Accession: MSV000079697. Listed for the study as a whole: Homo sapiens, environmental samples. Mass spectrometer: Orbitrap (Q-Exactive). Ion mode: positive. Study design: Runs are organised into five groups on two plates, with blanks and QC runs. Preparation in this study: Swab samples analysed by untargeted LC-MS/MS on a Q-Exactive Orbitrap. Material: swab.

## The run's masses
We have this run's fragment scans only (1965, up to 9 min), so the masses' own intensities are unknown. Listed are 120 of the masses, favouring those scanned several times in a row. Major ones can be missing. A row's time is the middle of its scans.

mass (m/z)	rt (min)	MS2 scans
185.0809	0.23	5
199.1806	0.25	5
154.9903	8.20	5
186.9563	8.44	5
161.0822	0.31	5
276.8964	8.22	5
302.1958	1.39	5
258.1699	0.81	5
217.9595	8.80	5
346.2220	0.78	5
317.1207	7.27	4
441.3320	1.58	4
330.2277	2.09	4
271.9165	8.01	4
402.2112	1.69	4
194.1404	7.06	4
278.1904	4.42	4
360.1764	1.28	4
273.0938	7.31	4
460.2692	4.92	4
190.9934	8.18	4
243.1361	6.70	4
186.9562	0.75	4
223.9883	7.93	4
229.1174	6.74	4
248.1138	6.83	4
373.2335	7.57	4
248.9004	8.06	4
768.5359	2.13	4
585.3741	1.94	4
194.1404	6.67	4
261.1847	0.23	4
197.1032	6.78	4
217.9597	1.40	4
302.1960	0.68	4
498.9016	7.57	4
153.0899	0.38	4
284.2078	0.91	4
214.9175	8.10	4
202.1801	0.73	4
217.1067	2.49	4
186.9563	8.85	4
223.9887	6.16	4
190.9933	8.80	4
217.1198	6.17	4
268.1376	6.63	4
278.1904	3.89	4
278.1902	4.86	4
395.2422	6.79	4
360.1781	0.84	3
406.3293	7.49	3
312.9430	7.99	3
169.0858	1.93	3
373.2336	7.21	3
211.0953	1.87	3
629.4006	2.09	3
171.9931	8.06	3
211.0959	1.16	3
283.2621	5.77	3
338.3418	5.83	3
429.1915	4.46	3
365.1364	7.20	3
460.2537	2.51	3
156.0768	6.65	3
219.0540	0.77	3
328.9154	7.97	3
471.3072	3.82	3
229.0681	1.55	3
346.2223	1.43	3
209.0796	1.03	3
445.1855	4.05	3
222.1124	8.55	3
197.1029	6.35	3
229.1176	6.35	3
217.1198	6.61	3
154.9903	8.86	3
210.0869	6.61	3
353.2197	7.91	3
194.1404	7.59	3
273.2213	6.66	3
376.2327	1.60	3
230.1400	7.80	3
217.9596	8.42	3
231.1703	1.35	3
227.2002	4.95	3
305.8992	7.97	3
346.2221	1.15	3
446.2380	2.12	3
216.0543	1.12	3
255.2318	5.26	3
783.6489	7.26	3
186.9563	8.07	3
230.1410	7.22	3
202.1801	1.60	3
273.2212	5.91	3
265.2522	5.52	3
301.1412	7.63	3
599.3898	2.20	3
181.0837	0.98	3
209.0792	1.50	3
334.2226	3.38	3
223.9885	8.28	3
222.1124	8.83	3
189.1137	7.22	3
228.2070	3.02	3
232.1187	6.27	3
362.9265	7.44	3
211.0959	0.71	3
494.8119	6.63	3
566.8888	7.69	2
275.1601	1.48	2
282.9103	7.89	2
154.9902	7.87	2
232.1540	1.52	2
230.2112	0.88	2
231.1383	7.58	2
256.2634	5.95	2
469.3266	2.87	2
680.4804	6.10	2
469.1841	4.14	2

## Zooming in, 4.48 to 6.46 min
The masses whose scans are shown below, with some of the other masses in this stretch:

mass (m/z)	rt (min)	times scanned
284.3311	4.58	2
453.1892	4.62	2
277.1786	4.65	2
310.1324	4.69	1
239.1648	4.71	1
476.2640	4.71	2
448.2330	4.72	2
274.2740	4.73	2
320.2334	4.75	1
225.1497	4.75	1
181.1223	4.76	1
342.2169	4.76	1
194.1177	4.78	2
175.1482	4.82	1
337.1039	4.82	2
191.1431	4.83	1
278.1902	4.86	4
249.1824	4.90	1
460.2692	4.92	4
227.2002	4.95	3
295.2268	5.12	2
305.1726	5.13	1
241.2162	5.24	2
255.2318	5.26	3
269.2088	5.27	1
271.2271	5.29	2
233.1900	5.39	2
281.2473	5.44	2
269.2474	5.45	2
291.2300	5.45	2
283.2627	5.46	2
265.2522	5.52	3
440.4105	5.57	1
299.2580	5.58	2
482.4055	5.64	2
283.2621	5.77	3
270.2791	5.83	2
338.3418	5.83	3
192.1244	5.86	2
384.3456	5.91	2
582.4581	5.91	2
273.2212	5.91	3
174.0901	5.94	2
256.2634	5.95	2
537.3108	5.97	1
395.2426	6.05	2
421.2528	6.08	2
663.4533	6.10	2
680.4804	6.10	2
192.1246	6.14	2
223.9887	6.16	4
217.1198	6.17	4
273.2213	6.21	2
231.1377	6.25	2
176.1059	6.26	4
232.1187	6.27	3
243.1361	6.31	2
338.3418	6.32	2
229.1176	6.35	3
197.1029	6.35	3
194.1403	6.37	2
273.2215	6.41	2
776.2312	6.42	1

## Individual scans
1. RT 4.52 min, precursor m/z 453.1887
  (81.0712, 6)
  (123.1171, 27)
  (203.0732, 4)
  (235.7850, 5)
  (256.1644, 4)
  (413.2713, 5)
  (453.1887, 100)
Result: Ion formula probably C21H34KO8+. Another ion of the same compound would help confirm this.

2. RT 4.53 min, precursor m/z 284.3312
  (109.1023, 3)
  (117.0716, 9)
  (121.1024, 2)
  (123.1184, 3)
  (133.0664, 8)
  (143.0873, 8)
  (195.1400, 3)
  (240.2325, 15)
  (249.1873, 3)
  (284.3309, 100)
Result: Ion formula probably C19H42N+. A better scan would help confirm this.

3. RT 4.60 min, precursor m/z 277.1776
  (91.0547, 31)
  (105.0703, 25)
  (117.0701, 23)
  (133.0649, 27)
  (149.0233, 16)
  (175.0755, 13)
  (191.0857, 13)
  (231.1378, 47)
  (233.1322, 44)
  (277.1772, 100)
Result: Precursor loses C2H6O to 231.1378. Formula: undetermined. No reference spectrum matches.

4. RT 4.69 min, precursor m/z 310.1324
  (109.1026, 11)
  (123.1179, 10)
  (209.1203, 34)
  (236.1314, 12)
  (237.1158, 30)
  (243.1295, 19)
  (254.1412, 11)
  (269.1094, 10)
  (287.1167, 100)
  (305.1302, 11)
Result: Formula: undetermined. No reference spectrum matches.

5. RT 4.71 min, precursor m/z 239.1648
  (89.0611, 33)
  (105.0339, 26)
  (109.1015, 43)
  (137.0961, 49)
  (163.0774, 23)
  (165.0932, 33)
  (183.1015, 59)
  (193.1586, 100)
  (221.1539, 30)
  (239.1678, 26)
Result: Ion formula probably C14H23O3+. A better scan would help confirm this.
Peak assignments:
- 239.1678 precursor
- 221.1539 C14H21O2+ (H2O lost)
- 193.1586 C13H21O+ (CH2O2 lost)
- 183.1015 C10H15O3+ (C4H8 lost)
- 137.0961 C9H13O+
- 109.1015 C8H13+
- 105.0339 C7H5O+

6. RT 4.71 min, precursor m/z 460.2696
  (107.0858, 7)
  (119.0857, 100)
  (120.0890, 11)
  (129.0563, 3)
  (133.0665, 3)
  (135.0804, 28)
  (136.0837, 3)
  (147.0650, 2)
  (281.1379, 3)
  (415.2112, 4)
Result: Ion formula probably C25H35N5NaO2+. A better scan would help confirm this.
Peak assignments:
- 135.0804 C9H11O+
- 119.0857 C9H11+
- 107.0858 C8H11+

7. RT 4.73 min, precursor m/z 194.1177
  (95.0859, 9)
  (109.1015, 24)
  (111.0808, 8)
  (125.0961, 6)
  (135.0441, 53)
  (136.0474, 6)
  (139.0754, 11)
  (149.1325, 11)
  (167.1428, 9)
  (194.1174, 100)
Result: Ion C11H16NO2+, likely [M]+ of C11H16NO2; structure open.
Structure candidates for C11H16NO2 [M]+, most likely first:
- 0.46 (4-carboxyphenyl)methyl-trimethylazanium, C[N+](C)(C)Cc1ccc(C(=O)O)cc1
- 0.54 other
Peak assignments:
- 194.1174 precursor
- 139.0754 C8H11O2+ (C3H5N lost)
- 135.0441 C8H7O2+ (C3H9N lost)
- 125.0961 C8H13O+ (C3H3NO lost)
- 111.0808 C7H11O+ (C4H5NO lost)
- 109.1015 C8H13+ (C3H3NO2 lost)
- 95.0859 C7H11+ (C4H5NO2 lost)

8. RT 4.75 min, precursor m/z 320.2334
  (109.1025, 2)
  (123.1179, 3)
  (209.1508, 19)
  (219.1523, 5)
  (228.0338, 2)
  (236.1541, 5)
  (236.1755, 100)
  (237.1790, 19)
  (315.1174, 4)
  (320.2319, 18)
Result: Formula candidates: C18H30N3O2+ 0.27. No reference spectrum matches.

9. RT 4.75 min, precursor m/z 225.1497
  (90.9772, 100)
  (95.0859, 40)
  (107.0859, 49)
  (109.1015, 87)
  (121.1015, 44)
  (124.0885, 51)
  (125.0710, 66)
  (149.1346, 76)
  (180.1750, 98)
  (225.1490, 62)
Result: Ion formula probably C13H21O3+. Much of the strong signal is not assigned to this ion.

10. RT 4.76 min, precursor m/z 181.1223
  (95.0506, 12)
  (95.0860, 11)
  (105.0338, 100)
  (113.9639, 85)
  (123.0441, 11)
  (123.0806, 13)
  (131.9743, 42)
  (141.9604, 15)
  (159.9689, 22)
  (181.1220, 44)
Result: Composition C11H17O2+; not identified further. Another ion of the same compound would help confirm this. Much of the strong signal is not assigned to this ion.

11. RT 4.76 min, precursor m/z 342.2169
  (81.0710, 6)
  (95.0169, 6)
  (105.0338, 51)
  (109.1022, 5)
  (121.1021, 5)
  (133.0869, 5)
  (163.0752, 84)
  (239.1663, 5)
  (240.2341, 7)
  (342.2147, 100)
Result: By mass alone: 133.0869 C6H13O3+, 121.1021 C9H13+, 109.1022 C8H13+, 81.0710 C6H9+. Formula candidates: C20H28N3O2+ 0.35. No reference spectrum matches.

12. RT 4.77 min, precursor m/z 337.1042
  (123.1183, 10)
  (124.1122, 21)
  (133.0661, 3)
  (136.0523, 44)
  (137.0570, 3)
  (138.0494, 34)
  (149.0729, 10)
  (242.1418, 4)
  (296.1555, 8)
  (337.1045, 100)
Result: Composition C18H18NaO5+; not identified further. Another ion of the same compound would help confirm this.

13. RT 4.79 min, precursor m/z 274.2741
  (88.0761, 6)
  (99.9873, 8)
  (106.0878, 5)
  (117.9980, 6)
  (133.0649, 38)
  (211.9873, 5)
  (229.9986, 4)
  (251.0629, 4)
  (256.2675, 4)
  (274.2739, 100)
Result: Composition C16H36NO2+; not identified further.

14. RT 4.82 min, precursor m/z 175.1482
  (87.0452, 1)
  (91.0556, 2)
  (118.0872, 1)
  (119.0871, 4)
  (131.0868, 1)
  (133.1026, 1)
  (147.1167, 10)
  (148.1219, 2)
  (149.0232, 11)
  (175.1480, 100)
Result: Composition C13H19+; not identified further. May be an in-source fragment.

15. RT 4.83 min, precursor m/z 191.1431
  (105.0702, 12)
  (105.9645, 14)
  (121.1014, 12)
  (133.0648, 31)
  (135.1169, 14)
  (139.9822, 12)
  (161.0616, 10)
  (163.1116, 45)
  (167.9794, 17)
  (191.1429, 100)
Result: Ion formula probably C13H19O+.
Peak assignments:
- 191.1429 precursor
- 163.1116 C11H15O+ (C2H4 lost)
- 135.1169 C10H15+ (C3H4O lost)
- 133.0648 C9H9O+ (C4H10 lost)
- 121.1014 C9H13+ (C4H6O lost)
- 105.0702 C8H9+ (C5H10O lost)

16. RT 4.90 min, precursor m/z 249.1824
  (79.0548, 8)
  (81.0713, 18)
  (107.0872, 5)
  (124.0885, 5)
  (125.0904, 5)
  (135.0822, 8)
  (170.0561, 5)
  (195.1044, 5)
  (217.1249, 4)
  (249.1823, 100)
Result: Composition C14H26NaO2+; not identified further. Another ion of the same compound would help confirm this.

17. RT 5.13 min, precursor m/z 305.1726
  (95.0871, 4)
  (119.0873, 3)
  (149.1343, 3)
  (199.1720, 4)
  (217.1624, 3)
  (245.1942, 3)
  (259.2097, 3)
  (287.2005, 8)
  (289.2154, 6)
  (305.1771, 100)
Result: Formula: undetermined. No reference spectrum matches.

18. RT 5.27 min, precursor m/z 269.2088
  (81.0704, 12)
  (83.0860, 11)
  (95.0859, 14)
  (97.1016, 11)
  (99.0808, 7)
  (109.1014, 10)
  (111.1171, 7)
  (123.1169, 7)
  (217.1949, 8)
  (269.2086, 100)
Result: Formula: undetermined. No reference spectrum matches.

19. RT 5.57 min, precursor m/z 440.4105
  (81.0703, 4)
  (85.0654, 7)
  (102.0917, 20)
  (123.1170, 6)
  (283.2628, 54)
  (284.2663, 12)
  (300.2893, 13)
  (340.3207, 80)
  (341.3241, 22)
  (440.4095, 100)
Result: Ion C27H54NO3+, likely [M+H]+ of C27H53NO3; structure open.

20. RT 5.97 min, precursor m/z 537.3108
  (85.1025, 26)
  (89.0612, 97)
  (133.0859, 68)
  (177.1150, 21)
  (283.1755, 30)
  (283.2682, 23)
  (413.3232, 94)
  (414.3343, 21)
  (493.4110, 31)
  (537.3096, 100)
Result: Ion formula probably C31H47NaO4P+. Another ion of the same compound would help confirm this.

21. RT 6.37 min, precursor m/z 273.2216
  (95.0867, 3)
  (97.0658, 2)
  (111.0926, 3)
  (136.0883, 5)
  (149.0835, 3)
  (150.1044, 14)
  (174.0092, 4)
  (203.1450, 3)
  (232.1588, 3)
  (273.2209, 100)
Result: Ion formula probably C19H29O+.
Structure candidates for C19H28O [M+H]+, most likely first:
- 0.11 CC12CCCC1C1CC=C3C(=O)CCCC3(C)C1CC2
- 0.04 CC12CCCC1C1CCC3=CCC(=O)CC3(C)C1CC2
- 0.85 other
Peak assignments:
- 273.2209 precursor
- 150.1044 C10H14O+•
- 136.0883 C9H12O+•
- 97.0658 C6H9O+
- 95.0867 C7H11+

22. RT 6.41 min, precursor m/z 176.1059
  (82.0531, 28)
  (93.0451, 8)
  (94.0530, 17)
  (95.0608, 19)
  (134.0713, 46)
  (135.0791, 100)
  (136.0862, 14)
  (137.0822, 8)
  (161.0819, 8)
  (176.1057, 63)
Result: By mass alone: 134.0713 C7H8N3+. Formula: undetermined. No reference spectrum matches.

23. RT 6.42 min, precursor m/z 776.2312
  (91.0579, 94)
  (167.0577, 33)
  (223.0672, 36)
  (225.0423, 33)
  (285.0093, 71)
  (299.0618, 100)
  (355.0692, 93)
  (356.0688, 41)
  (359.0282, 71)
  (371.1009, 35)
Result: Reads as siloxane background ion.

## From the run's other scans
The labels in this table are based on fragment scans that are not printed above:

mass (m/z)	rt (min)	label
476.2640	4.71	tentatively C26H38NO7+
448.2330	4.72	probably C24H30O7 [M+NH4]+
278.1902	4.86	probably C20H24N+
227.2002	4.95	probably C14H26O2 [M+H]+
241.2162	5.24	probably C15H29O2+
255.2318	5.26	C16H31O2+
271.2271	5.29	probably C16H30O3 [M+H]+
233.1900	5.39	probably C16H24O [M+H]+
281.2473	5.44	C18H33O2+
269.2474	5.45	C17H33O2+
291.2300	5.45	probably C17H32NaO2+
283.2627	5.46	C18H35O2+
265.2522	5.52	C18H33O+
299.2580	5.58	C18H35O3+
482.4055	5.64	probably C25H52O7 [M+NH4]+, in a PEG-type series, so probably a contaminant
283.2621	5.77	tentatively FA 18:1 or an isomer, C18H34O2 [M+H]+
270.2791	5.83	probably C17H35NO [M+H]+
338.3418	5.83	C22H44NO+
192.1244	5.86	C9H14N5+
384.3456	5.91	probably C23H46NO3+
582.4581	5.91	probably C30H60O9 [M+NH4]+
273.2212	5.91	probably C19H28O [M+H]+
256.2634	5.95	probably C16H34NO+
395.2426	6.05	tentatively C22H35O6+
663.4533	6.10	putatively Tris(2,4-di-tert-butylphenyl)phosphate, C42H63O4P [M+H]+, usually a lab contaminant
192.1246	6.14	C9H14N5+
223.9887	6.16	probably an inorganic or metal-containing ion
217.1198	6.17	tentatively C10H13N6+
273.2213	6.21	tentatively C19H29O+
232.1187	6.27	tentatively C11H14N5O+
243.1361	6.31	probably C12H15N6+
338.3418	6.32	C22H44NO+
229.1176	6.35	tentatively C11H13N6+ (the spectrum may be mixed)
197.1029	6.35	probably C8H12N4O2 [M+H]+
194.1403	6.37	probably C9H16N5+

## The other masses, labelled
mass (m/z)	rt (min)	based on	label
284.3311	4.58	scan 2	tentatively C19H42N+
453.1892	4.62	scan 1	tentatively C21H34KO8+
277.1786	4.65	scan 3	unknown
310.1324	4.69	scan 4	unknown
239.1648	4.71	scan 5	tentatively C14H23O3+
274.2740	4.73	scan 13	probably C16H36NO2+
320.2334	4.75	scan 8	unknown
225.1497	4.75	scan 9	tentatively C13H21O3+ (the spectrum may be mixed)
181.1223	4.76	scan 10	probably C11H17O2+ (the spectrum may be mixed)
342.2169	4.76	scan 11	unknown
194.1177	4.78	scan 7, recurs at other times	probably C11H16NO2 [M]+ (perhaps background, or a peak's tail)
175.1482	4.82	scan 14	probably C13H19+
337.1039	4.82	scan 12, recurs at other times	probably C18H18NaO5+ (perhaps background, or a peak's tail)
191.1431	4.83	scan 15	tentatively C13H19O+
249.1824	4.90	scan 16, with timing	probably [M+Na]+ of the molecule that gives 227.2002 (C14H26O2)
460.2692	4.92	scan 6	tentatively C25H35N5NaO2+
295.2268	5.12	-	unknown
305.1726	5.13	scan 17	unknown
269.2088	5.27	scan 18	unknown
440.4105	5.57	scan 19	probably C27H53NO3 [M+H]+
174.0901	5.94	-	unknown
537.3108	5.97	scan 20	tentatively C31H47NaO4P+
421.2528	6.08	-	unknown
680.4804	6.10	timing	probably [M+NH4]+ of the molecule that gives 663.4533 (putatively Tris(2,4-di-tert-butylphenyl)phosphate), usually a lab contaminant
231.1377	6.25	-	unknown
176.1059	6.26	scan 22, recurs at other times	unknown (perhaps background, or a peak's tail)
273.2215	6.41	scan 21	tentatively C19H29O+
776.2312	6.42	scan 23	probably a siloxane background ion

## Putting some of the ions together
- At 4.95 min, 2 masses probably come from one molecule, C14H26O2: 227.2002 [M+H]+ and 249.1824 [M+Na]+.
- At 6.10 min, 2 masses probably come from one molecule, putatively Tris(2,4-di-tert-butylphenyl)phosphate (C42H63O4P), usually a lab contaminant: 663.4533 [M+H]+ and 680.4804 [M+NH4]+.